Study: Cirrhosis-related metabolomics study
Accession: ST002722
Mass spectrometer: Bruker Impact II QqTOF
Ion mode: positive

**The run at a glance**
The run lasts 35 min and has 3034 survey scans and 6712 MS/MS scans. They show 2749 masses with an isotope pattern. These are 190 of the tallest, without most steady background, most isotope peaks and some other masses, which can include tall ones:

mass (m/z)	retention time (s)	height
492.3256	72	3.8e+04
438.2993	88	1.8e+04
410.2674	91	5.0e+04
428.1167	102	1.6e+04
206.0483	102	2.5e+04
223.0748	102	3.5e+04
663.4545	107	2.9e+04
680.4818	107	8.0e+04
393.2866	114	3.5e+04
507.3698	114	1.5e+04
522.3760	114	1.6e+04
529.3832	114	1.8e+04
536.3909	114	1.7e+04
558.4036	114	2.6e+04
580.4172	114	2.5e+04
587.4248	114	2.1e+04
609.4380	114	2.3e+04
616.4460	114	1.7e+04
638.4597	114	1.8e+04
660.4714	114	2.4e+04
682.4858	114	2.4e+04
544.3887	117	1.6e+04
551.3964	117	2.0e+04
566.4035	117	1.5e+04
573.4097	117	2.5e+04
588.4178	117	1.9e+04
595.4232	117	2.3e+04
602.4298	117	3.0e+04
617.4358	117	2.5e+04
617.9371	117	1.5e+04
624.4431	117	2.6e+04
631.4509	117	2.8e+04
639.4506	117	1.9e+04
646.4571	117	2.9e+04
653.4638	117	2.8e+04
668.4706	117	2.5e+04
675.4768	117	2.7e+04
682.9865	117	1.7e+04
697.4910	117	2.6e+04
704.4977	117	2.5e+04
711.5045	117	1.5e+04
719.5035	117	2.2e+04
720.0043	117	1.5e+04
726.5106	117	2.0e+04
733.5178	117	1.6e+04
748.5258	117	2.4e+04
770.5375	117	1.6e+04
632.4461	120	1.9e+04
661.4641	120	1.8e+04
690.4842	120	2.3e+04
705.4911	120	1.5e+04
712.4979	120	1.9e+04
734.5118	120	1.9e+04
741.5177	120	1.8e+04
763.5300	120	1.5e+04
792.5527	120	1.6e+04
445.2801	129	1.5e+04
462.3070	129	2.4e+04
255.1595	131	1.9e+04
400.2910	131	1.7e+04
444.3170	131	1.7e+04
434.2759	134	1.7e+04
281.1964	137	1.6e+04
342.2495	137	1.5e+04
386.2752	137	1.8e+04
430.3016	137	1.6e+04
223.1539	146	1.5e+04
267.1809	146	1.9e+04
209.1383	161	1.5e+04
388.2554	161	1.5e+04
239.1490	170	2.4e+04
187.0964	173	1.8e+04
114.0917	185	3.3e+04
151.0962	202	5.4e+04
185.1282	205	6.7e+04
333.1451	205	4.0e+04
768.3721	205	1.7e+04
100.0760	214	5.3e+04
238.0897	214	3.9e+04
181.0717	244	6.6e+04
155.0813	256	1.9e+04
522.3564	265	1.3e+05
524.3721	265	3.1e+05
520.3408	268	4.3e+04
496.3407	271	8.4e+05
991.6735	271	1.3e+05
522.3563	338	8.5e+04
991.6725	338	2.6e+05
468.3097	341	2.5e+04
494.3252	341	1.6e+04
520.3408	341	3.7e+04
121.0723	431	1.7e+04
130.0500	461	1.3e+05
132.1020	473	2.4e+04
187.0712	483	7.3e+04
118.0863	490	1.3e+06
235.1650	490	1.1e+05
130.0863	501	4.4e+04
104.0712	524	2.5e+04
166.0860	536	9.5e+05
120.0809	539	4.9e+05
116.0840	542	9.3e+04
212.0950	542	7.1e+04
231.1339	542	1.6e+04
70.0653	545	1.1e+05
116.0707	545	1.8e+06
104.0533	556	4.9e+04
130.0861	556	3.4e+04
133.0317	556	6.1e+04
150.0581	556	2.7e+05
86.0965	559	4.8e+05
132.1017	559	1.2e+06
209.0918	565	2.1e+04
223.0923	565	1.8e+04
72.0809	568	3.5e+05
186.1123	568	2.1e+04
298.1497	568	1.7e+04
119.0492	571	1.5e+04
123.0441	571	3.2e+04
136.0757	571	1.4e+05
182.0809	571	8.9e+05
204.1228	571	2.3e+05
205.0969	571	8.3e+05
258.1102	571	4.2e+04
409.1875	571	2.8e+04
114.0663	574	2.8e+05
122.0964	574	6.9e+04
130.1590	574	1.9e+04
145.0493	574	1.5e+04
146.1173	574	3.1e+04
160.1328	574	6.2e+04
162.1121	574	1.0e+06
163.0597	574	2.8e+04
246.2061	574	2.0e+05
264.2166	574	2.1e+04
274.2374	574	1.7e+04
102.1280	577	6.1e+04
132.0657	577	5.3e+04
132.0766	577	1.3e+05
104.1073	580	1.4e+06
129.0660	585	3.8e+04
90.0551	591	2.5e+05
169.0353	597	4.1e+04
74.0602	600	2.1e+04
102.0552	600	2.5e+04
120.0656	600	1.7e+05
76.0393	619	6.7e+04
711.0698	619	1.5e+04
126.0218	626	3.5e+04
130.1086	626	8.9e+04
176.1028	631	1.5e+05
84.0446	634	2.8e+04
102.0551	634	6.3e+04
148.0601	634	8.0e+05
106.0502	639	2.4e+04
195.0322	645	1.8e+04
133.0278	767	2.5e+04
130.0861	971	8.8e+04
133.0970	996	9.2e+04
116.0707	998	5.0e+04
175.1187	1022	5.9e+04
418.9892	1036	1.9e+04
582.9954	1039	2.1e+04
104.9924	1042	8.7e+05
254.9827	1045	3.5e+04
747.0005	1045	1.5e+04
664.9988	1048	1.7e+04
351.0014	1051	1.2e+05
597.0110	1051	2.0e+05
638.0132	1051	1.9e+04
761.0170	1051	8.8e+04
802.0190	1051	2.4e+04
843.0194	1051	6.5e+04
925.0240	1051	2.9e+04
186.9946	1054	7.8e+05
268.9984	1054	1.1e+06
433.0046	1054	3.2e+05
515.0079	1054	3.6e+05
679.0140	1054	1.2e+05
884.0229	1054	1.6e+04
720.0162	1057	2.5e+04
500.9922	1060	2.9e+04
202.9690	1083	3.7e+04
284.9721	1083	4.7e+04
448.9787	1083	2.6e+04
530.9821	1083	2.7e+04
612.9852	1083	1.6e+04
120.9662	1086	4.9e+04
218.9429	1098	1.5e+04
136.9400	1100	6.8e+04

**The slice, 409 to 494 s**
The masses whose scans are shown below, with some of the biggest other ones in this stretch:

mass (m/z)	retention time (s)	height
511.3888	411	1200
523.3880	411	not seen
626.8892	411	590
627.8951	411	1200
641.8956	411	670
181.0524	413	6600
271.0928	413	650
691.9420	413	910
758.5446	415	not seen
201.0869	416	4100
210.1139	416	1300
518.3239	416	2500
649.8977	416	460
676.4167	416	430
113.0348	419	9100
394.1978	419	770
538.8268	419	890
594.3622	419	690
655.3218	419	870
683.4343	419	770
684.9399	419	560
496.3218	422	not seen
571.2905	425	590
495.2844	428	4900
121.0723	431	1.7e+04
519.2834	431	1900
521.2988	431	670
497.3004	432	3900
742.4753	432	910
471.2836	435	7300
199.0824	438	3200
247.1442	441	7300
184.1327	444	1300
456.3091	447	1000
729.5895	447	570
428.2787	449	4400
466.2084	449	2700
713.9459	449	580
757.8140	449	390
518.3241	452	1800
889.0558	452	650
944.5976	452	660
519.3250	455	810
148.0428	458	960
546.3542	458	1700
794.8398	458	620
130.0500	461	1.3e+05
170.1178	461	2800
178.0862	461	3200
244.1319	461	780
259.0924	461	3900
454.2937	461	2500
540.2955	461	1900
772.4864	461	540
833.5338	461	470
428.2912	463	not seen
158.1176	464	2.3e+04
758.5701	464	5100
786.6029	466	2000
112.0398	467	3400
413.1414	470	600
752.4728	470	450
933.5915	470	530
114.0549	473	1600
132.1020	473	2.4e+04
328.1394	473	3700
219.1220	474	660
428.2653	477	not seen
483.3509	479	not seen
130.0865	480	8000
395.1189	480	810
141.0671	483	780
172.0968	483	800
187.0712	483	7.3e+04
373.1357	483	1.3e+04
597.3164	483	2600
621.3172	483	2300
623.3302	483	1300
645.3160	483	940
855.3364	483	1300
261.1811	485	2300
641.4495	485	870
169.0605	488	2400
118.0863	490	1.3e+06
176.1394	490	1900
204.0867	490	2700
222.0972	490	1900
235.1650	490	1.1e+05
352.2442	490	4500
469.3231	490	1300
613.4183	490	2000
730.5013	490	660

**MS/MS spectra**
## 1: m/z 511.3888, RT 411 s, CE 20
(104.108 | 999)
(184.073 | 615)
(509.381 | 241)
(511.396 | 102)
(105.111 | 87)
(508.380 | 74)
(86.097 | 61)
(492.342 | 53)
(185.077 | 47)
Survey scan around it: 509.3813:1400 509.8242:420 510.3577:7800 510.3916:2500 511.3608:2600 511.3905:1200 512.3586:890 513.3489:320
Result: By mass alone: 104.108 C5H14NO+, 86.097 C5H12N+. Possible markers: 104.108 (choline). The spectrum may be mixed.

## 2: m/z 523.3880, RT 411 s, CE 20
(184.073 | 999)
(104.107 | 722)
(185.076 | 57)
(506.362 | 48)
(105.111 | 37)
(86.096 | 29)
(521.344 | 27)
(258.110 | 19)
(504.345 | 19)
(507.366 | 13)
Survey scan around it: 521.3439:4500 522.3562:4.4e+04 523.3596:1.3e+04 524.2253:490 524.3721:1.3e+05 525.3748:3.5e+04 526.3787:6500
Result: Ranked ion formulas (unconfirmed): C26H56N2O6P+ 0.46. By mass alone: 104.107 C5H14NO+. Possible markers: 104.107 (choline).

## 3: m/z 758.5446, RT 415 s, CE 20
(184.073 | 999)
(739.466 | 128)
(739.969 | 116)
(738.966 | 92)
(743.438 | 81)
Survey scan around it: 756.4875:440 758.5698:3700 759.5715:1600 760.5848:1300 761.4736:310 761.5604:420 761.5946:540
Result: Ranked ion formulas (unconfirmed): C45H77NO6P+ 0.09.

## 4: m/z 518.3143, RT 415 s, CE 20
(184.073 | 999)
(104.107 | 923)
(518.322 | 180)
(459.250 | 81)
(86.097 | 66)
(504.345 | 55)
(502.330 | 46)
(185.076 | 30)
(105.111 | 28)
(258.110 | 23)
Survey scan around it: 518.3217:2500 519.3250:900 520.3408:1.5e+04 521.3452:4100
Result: By mass alone: 104.107 C5H14NO+, 86.097 C5H12N+. Possible markers: 104.107 (choline).

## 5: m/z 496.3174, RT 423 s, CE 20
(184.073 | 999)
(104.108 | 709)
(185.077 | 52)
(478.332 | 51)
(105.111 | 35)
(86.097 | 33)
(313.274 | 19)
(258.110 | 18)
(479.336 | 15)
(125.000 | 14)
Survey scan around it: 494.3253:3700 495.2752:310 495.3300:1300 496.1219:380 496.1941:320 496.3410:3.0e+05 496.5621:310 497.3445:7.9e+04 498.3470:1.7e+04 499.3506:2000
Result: Ranked ion formulas (unconfirmed): C29H42N3O4+ 0.11. By mass alone: 104.108 C5H14NO+. Possible markers: 104.108 (choline).

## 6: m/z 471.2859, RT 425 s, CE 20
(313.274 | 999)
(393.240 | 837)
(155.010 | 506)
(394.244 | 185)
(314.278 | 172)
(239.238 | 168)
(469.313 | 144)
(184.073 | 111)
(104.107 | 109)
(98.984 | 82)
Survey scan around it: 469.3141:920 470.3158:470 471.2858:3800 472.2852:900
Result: Precursor loses C6H6 to 393.240. By mass alone: 104.107 C5H14NO+.

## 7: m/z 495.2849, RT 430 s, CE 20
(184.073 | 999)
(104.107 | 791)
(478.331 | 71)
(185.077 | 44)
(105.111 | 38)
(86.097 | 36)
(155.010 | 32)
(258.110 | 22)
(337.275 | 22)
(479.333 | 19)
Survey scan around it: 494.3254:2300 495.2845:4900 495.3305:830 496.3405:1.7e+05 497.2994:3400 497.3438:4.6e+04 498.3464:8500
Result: Ranked ion formulas (unconfirmed): C29H39N2O5+ 0.13. By mass alone: 104.107 C5H14NO+. Possible markers: 104.107 (choline).

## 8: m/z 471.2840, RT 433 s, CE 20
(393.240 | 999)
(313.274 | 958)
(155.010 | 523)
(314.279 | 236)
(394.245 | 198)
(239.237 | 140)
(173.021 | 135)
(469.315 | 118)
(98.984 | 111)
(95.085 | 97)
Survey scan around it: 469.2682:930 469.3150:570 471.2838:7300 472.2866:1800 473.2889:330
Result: Ranked ion formulas (unconfirmed): C25H44O6P+ 0.22. Precursor loses C6H6 to 393.240.

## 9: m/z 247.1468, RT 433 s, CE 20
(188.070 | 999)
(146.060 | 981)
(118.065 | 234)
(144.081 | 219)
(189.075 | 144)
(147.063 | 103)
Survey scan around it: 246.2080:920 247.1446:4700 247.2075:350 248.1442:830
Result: The ion is C14H19N2O2+. Estimated probability 0.95. Likely class: Carboxylic acids and derivatives. A better scan would help confirm this.
Fragment ions: m/z 118.065 C8H8N+; m/z 144.081 C10H10N+; m/z 146.060 C9H8NO+; m/z 188.070 C11H10NO2+ loss of C3H9N

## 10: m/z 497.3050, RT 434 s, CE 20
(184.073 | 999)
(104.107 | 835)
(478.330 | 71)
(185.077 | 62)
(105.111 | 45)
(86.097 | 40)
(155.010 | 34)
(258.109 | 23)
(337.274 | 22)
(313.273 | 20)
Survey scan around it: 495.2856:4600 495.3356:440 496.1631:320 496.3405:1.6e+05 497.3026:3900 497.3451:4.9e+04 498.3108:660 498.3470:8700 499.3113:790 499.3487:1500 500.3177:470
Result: Ranked ion formulas (unconfirmed): C26H45N2O5S+ 0.26. By mass alone: 104.107 C5H14NO+. Possible markers: 104.107 (choline). The spectrum may be mixed.

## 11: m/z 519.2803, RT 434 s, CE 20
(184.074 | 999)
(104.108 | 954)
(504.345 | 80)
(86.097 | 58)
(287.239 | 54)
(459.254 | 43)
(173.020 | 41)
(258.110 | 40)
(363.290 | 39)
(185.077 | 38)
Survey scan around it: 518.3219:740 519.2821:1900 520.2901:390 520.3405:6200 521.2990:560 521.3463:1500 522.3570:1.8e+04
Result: By mass alone: 104.108 C5H14NO+, 86.097 C5H12N+. Possible markers: 104.108 (choline).

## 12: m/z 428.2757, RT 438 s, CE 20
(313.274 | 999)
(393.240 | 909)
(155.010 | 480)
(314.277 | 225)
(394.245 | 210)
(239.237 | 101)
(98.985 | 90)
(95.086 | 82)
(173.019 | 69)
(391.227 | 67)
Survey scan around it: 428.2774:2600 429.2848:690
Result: The ion is C19H43NO7P+. Estimated probability 0.98. Likely class: Glycerophospholipids.
Fragment ions: m/z 95.086 C7H11+; m/z 98.985 H4O4P+; m/z 155.010 C3H8O5P+; m/z 173.019 C3H10O6P+; m/z 239.237 C16H31O+; m/z 393.240 C19H38O6P+ loss of H2O + NH3

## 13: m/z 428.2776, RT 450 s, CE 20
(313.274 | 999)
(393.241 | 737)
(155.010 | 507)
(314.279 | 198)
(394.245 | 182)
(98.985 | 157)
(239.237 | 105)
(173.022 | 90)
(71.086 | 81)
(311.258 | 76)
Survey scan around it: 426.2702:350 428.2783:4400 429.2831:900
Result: The ion is C19H43NO7P+. Estimated probability 0.98. Likely class: Glycerophospholipids.
Fragment ions: m/z 71.086 C5H11+; m/z 98.985 H4O4P+; m/z 155.010 C3H8O5P+; m/z 239.237 C16H31O+; m/z 393.241 C19H38O6P+ loss of H2O + NH3

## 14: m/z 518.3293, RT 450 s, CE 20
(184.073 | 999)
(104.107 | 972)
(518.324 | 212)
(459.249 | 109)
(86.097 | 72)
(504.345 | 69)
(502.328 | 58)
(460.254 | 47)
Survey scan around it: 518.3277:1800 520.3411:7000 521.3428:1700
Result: Ion C26H49NO7P+, likely [M+H]+ of C26H48NO7P; structure open. Estimated probability 0.89. Likely class: Glycerophospholipids.
Fragment ions: m/z 86.097 C5H12N+; m/z 104.107 C5H14NO+; m/z 184.073 C5H15NO4P+; m/z 459.249 C23H40O7P+ loss of C3H9N; m/z 518.324 C26H49NO7P+ precursor

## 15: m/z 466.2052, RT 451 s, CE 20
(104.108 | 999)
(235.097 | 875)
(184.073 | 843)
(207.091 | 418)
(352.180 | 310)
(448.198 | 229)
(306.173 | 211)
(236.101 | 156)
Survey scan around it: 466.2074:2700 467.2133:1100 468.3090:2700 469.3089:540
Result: Ranked ion formulas (unconfirmed): C21H33NNaO9+ 0.59. Top candidate: [M+Na]+ of C21H33NO9. Assuming C21H33NNaO9+: peaks explained: 448.198 C21H31NNaO8+, 352.180 C18H26NO6+, 306.173 C17H24NO4+, 104.108 C5H14NO+. Precursor loses H2O to 448.198.

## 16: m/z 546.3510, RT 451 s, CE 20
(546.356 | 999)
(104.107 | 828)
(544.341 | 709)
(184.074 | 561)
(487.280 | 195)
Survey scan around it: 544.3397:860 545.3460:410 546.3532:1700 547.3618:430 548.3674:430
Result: Probably LPC 20:3, C28H52NO7P, as [M+H]+. Estimated probability 0.79.
Fragment ions: m/z 104.107 C5H14NO+; m/z 184.074 C5H15NO4P+; m/z 487.280 C25H44O7P+ loss of C3H9N; m/z 546.356 C28H53NO7P+ precursor

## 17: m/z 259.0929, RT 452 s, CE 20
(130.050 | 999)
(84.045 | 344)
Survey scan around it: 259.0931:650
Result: The ion is C10H15N2O6+. Estimated probability 1.00. Likely class: Carboxylic acids and derivatives.
Fragment ions: m/z 84.045 C4H6NO+; m/z 130.050 C5H8NO3+

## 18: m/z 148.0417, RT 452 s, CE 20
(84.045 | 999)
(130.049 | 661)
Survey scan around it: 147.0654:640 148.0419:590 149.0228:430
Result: Ion C5H10NO2S+, likely [M+H]+ of C5H9NO2S; structure open. Estimated probability 0.76.
Fragment ions: m/z 84.045 C4H6NO+ loss of CH4OS

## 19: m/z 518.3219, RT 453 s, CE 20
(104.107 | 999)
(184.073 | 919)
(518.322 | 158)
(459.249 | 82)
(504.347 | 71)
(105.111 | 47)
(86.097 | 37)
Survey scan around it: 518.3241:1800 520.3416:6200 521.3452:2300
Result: Ion C26H49NO7P+, likely [M+H]+ of C26H48NO7P; structure open. Estimated probability 0.89. Likely class: Glycerophospholipids.
Fragment ions: m/z 104.107 C5H14NO+; m/z 184.073 C5H15NO4P+; m/z 459.249 C23H40O7P+ loss of C3H9N; m/z 518.322 C26H49NO7P+ precursor

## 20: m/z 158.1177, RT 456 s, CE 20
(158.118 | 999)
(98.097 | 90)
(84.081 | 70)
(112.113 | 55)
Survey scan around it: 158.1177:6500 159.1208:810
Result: Ion C8H16NO2+, likely [M+H]+ of C8H15NO2; structure open. Estimated probability 0.77.
Fragment ions: m/z 84.081 C5H10N+ loss of C3H6O2; m/z 98.097 C6H12N+ loss of C2H4O2; m/z 112.113 C7H14N+ loss of CH2O2; m/z 158.118 C8H16NO2+ precursor

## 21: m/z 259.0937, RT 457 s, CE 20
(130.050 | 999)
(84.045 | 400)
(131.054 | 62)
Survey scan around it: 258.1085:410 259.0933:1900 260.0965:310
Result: The ion is C10H15N2O6+. Estimated probability 1.00. Likely class: Carboxylic acids and derivatives.
Fragment ions: m/z 84.045 C4H6NO+; m/z 130.050 C5H8NO3+

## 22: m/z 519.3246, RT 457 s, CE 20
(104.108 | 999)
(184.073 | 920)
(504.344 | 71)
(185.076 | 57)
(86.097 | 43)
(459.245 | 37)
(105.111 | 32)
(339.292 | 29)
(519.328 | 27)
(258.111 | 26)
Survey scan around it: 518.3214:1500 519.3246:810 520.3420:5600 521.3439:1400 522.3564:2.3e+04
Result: Tentatively the lipid LPC 18:3 (C26H48NO7P, [M+H]+). What was isolated is the M+1 isotope of that ion. Estimated probability 0.58.

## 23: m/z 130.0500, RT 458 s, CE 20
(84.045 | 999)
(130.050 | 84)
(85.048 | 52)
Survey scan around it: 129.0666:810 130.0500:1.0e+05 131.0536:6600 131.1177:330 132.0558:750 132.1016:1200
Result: Ion C5H8NO3+, likely [M+H]+ of C5H7NO3; structure open. A better scan would help confirm this. Estimated probability 0.80.
Possible structures for C5H7NO3 [M+H]+ (probability): Pyroglutamic acid, O=C1CCC(C(=O)O)N1, p=20%; 4-hydroxy-2,3-dihydro-1H-pyrrole-2-carboxylic acid, O=C(O)C1CC(O)=CN1, p=6%; 3,4-dihydro-2H-1,4-oxazine-3-carboxylic acid, O=C(O)C1COC=CN1, p=5%; other, p=69%
Fragment ions: m/z 84.045 C4H6NO+ loss of CH2O2; m/z 130.050 C5H8NO3+ precursor

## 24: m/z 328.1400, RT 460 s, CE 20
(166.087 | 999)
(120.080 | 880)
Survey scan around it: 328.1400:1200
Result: Ion formula probably C15H22NO7+. Estimated probability 0.73.
Fragment ions: m/z 120.080 C8H10N+; m/z 166.087 C9H12NO2+

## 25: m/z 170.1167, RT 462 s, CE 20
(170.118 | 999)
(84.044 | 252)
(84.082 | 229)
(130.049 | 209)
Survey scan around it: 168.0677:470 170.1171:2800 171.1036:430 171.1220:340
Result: Ion formula probably C9H16NO2+. Estimated probability 0.56.
Fragment ions: m/z 84.044 C4H6NO+ loss of C5H10O; m/z 84.082 C5H10N+ loss of C4H6O2; m/z 170.118 C9H16NO2+ precursor

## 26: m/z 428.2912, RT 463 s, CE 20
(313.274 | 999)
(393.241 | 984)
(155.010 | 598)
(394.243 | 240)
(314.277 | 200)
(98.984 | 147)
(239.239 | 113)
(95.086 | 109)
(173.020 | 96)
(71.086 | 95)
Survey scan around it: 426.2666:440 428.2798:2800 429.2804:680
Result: By mass alone: 71.086 C5H11+.

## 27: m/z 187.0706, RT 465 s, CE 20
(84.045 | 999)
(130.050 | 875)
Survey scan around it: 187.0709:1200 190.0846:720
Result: The ion is C7H11N2O4+. Estimated probability 0.99. Likely class: Carboxylic acids and derivatives.
Possible structures for C7H10N2O4 [M+H]+ (probability): NCC(=O)N1C(=O)CCC1C(=O)O (in silico), p=14%; Pyroglutamylglycine, O=C(O)CNC(=O)C1CCC(O)=N1, p=5%; other, p=81%
Fragment ions: m/z 84.045 C4H6NO+; m/z 130.050 C5H8NO3+ loss of C2H3NO

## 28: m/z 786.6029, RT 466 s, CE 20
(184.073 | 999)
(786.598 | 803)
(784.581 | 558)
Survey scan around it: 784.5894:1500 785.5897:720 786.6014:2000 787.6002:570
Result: The ion is C44H85NO8P+. Estimated probability 0.97. Likely class: Glycerophospholipids. A better scan would help confirm this.
Fragment ions: m/z 184.073 C5H15NO4P+; m/z 786.598 C44H85NO8P+ precursor

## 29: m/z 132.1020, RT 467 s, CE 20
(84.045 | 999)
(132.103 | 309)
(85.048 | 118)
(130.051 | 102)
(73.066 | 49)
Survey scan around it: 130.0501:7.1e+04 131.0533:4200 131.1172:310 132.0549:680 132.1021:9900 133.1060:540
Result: The ion is C6H14NO2+. Estimated probability 0.93.
Possible structures for C6H13NO2 [M+H]+ (probability): Leucine, CC(C)CC(N)C(=O)O, p=13%; Aminocaproic acid, NCCCCCC(=O)O, p=6%; Isoleucine, CCC(C)C(N)C(=O)O, p=5%; other, p=76%
Fragment ions: m/z 73.066 C4H9O+ loss of C2H5NO; m/z 84.045 C4H6NO+; m/z 132.103 C6H14NO2+ precursor

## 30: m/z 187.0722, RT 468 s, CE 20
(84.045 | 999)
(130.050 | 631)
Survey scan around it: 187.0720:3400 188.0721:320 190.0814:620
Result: The ion is C7H11N2O4+. Estimated probability 0.99.
Possible structures for C7H10N2O4 [M+H]+ (probability): NCC(=O)N1C(=O)CCC1C(=O)O (in silico), p=14%; Pyroglutamylglycine, O=C(O)CNC(=O)C1CCC(O)=N1, p=5%; other, p=81%
Fragment ions: m/z 84.045 C4H6NO+; m/z 130.050 C5H8NO3+ loss of C2H3NO

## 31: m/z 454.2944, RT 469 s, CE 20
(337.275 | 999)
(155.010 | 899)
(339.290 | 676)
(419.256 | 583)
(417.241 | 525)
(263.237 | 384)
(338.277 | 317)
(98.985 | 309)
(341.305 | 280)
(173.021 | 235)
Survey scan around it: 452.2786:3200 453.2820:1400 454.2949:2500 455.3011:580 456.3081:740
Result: Ion formula probably C21H45NO7P+. This ion alone may not settle the call. Estimated probability 0.84.
Fragment ions: m/z 98.985 H4O4P+; m/z 155.010 C3H8O5P+; m/z 173.021 C3H10O6P+; m/z 263.237 C18H31O+; m/z 419.256 C21H40O6P+ loss of H2O + NH3

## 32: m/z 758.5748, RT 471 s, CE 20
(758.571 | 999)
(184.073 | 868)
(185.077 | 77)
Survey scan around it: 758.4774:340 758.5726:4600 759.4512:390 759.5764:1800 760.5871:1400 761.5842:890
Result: Ion C42H81NO8P+, likely [M+H]+ of C42H80NO8P; structure open. Estimated probability 0.89.
Fragment ions: m/z 184.073 C5H15NO4P+; m/z 758.571 C42H81NO8P+ precursor

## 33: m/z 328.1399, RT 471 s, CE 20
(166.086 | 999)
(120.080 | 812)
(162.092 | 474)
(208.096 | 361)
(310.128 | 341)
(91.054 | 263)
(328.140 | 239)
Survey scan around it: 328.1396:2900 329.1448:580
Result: Ion C15H22NO7+, likely [M+H]+ of C15H21NO7; structure open. Estimated probability 0.99. Likely class: Carboxylic acids and derivatives.
Possible structures for C15H21NO7 [M+H]+ (probability): O=C(O)C(Cc1ccccc1)NC1OC(CO)C(O)C(O)C1O (in silico), p=20%; other, p=80%
Fragment ions: m/z 91.054 C7H7+; m/z 120.080 C8H10N+; m/z 162.092 C10H12NO+; m/z 166.086 C9H12NO2+; m/z 208.096 C11H14NO3+; m/z 310.128 C15H20NO6+ loss of H2O; m/z 328.140 C15H22NO7+ precursor

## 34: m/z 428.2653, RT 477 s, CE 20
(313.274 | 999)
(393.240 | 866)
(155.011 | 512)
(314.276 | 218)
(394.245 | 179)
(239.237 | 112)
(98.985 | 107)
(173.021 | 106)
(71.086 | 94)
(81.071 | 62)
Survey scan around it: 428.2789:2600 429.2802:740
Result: By mass alone: 81.071 C6H9+, 71.086 C5H11+.

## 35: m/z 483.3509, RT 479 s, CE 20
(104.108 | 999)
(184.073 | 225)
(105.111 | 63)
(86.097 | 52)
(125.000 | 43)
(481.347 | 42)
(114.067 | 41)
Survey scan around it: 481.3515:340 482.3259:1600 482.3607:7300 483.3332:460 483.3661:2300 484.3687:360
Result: By mass alone: 104.108 C5H14NO+, 86.097 C5H12N+. Possible markers: 104.108 (choline).

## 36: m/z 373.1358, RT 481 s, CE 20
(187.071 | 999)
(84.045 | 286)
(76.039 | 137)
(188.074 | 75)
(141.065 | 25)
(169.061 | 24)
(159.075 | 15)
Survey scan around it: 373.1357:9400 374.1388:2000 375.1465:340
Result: This mass peaks at the same time as that of scan 27, and the two masses fit one molecule, C7H10N2O4, as [M+H]+ there and [2M+H]+ here. That would make the ion C14H21N4O8+.
Fragment ions: m/z 76.039 C2H6NO2+; m/z 84.045 C4H6NO+; m/z 187.071 C7H11N2O4+

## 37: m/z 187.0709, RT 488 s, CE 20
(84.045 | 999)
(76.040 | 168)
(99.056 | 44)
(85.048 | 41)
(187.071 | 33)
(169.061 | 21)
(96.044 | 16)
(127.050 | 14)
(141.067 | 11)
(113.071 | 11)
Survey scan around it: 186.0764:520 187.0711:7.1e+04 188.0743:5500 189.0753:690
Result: The ion is C7H11N2O4+. Estimated probability 1.00. Likely class: Carboxylic acids and derivatives.
Fragment ions: m/z 76.040 C2H6NO2+; m/z 84.045 C4H6NO+; m/z 99.056 C4H7N2O+ loss of C3H4O3; m/z 187.071 C7H11N2O4+ precursor

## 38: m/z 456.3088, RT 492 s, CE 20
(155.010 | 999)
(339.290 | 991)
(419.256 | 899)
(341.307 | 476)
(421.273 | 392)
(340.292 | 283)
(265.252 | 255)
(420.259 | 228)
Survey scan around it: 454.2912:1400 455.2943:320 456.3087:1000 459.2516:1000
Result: Probably LPA 18:0, C21H43O7P, as [M+NH4]+.

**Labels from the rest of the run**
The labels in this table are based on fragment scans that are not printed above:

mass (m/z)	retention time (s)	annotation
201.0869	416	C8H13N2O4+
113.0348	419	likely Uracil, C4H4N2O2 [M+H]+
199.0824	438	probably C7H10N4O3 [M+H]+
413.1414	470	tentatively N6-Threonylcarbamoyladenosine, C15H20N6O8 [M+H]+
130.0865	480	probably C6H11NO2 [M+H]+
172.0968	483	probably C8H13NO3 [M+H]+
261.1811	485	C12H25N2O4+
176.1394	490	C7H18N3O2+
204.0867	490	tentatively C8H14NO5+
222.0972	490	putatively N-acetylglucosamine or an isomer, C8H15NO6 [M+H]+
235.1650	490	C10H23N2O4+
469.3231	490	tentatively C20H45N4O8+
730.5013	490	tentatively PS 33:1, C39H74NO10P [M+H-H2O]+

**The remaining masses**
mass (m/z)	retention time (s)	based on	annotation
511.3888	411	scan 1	unassigned
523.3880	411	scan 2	unassigned
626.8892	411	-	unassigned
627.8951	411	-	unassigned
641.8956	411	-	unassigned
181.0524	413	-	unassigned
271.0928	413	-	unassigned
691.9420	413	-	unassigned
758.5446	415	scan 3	unassigned
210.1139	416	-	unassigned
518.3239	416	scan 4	unassigned
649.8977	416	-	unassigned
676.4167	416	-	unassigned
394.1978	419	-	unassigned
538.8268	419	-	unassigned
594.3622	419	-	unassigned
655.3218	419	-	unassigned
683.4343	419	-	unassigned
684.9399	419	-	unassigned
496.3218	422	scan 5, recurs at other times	unassigned (perhaps background, or a peak's tail)
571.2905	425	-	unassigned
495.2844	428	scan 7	unassigned
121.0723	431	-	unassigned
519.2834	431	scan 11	unassigned
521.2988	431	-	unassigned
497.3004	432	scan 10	unassigned
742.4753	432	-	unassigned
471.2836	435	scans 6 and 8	unassigned
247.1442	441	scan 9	probably C14H19N2O2+
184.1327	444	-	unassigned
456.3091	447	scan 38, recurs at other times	likely LPA 18:0, C21H43O7P [M+NH4]+ (perhaps background, or a peak's tail)
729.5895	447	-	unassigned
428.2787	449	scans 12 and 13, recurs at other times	C19H43NO7P+ (perhaps background, or a peak's tail)
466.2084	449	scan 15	unassigned
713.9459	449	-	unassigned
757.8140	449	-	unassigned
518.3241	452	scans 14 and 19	probably C26H48NO7P [M+H]+
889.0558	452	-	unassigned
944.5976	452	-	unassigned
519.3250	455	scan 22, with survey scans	probably an isotope peak of 518.3241
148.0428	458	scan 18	probably C5H9NO2S [M+H]+
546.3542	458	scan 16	likely LPC 20:3, C28H52NO7P [M+H]+
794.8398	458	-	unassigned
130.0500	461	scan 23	probably C5H7NO3 [M+H]+
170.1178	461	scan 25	tentatively C9H16NO2+
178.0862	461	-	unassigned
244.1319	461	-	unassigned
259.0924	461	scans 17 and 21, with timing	probably [2M+H]+ of the molecule that gives 130.0500 (C5H7NO3)
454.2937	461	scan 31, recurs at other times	tentatively C21H45NO7P+ (perhaps background, or a peak's tail)
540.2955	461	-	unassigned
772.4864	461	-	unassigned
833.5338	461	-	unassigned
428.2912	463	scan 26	unassigned
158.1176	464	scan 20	probably C8H15NO2 [M+H]+
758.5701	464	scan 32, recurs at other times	probably C42H80NO8P [M+H]+ (perhaps background, or a peak's tail)
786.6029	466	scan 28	probably C44H85NO8P+
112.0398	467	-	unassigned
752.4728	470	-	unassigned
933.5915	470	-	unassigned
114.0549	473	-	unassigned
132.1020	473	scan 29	C6H14NO2+
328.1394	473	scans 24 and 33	probably C15H21NO7 [M+H]+
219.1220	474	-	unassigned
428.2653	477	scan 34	unassigned
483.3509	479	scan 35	unassigned
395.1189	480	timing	probably [2M+Na]+ of the molecule that gives 187.0712 (C7H10N2O4)
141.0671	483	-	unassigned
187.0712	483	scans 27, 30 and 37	C7H11N2O4+, which with 373.1357 and 395.1189 fits [M+H]+ of C7H10N2O4
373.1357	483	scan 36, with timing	probably [2M+H]+ of the molecule that gives 187.0712 (C7H10N2O4)
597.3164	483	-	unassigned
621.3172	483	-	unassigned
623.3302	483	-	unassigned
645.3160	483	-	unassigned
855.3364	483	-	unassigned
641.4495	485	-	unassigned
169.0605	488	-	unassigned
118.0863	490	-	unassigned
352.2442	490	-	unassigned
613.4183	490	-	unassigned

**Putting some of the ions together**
- At 461 s, 2 masses probably come from one molecule, C5H7NO3: 130.0500 [M+H]+ and 259.0924 [2M+H]+.
- At 483 s, 3 masses probably come from one molecule, C7H10N2O4: 187.0712 [M+H]+, 373.1357 [2M+H]+ and 395.1189 [2M+Na]+.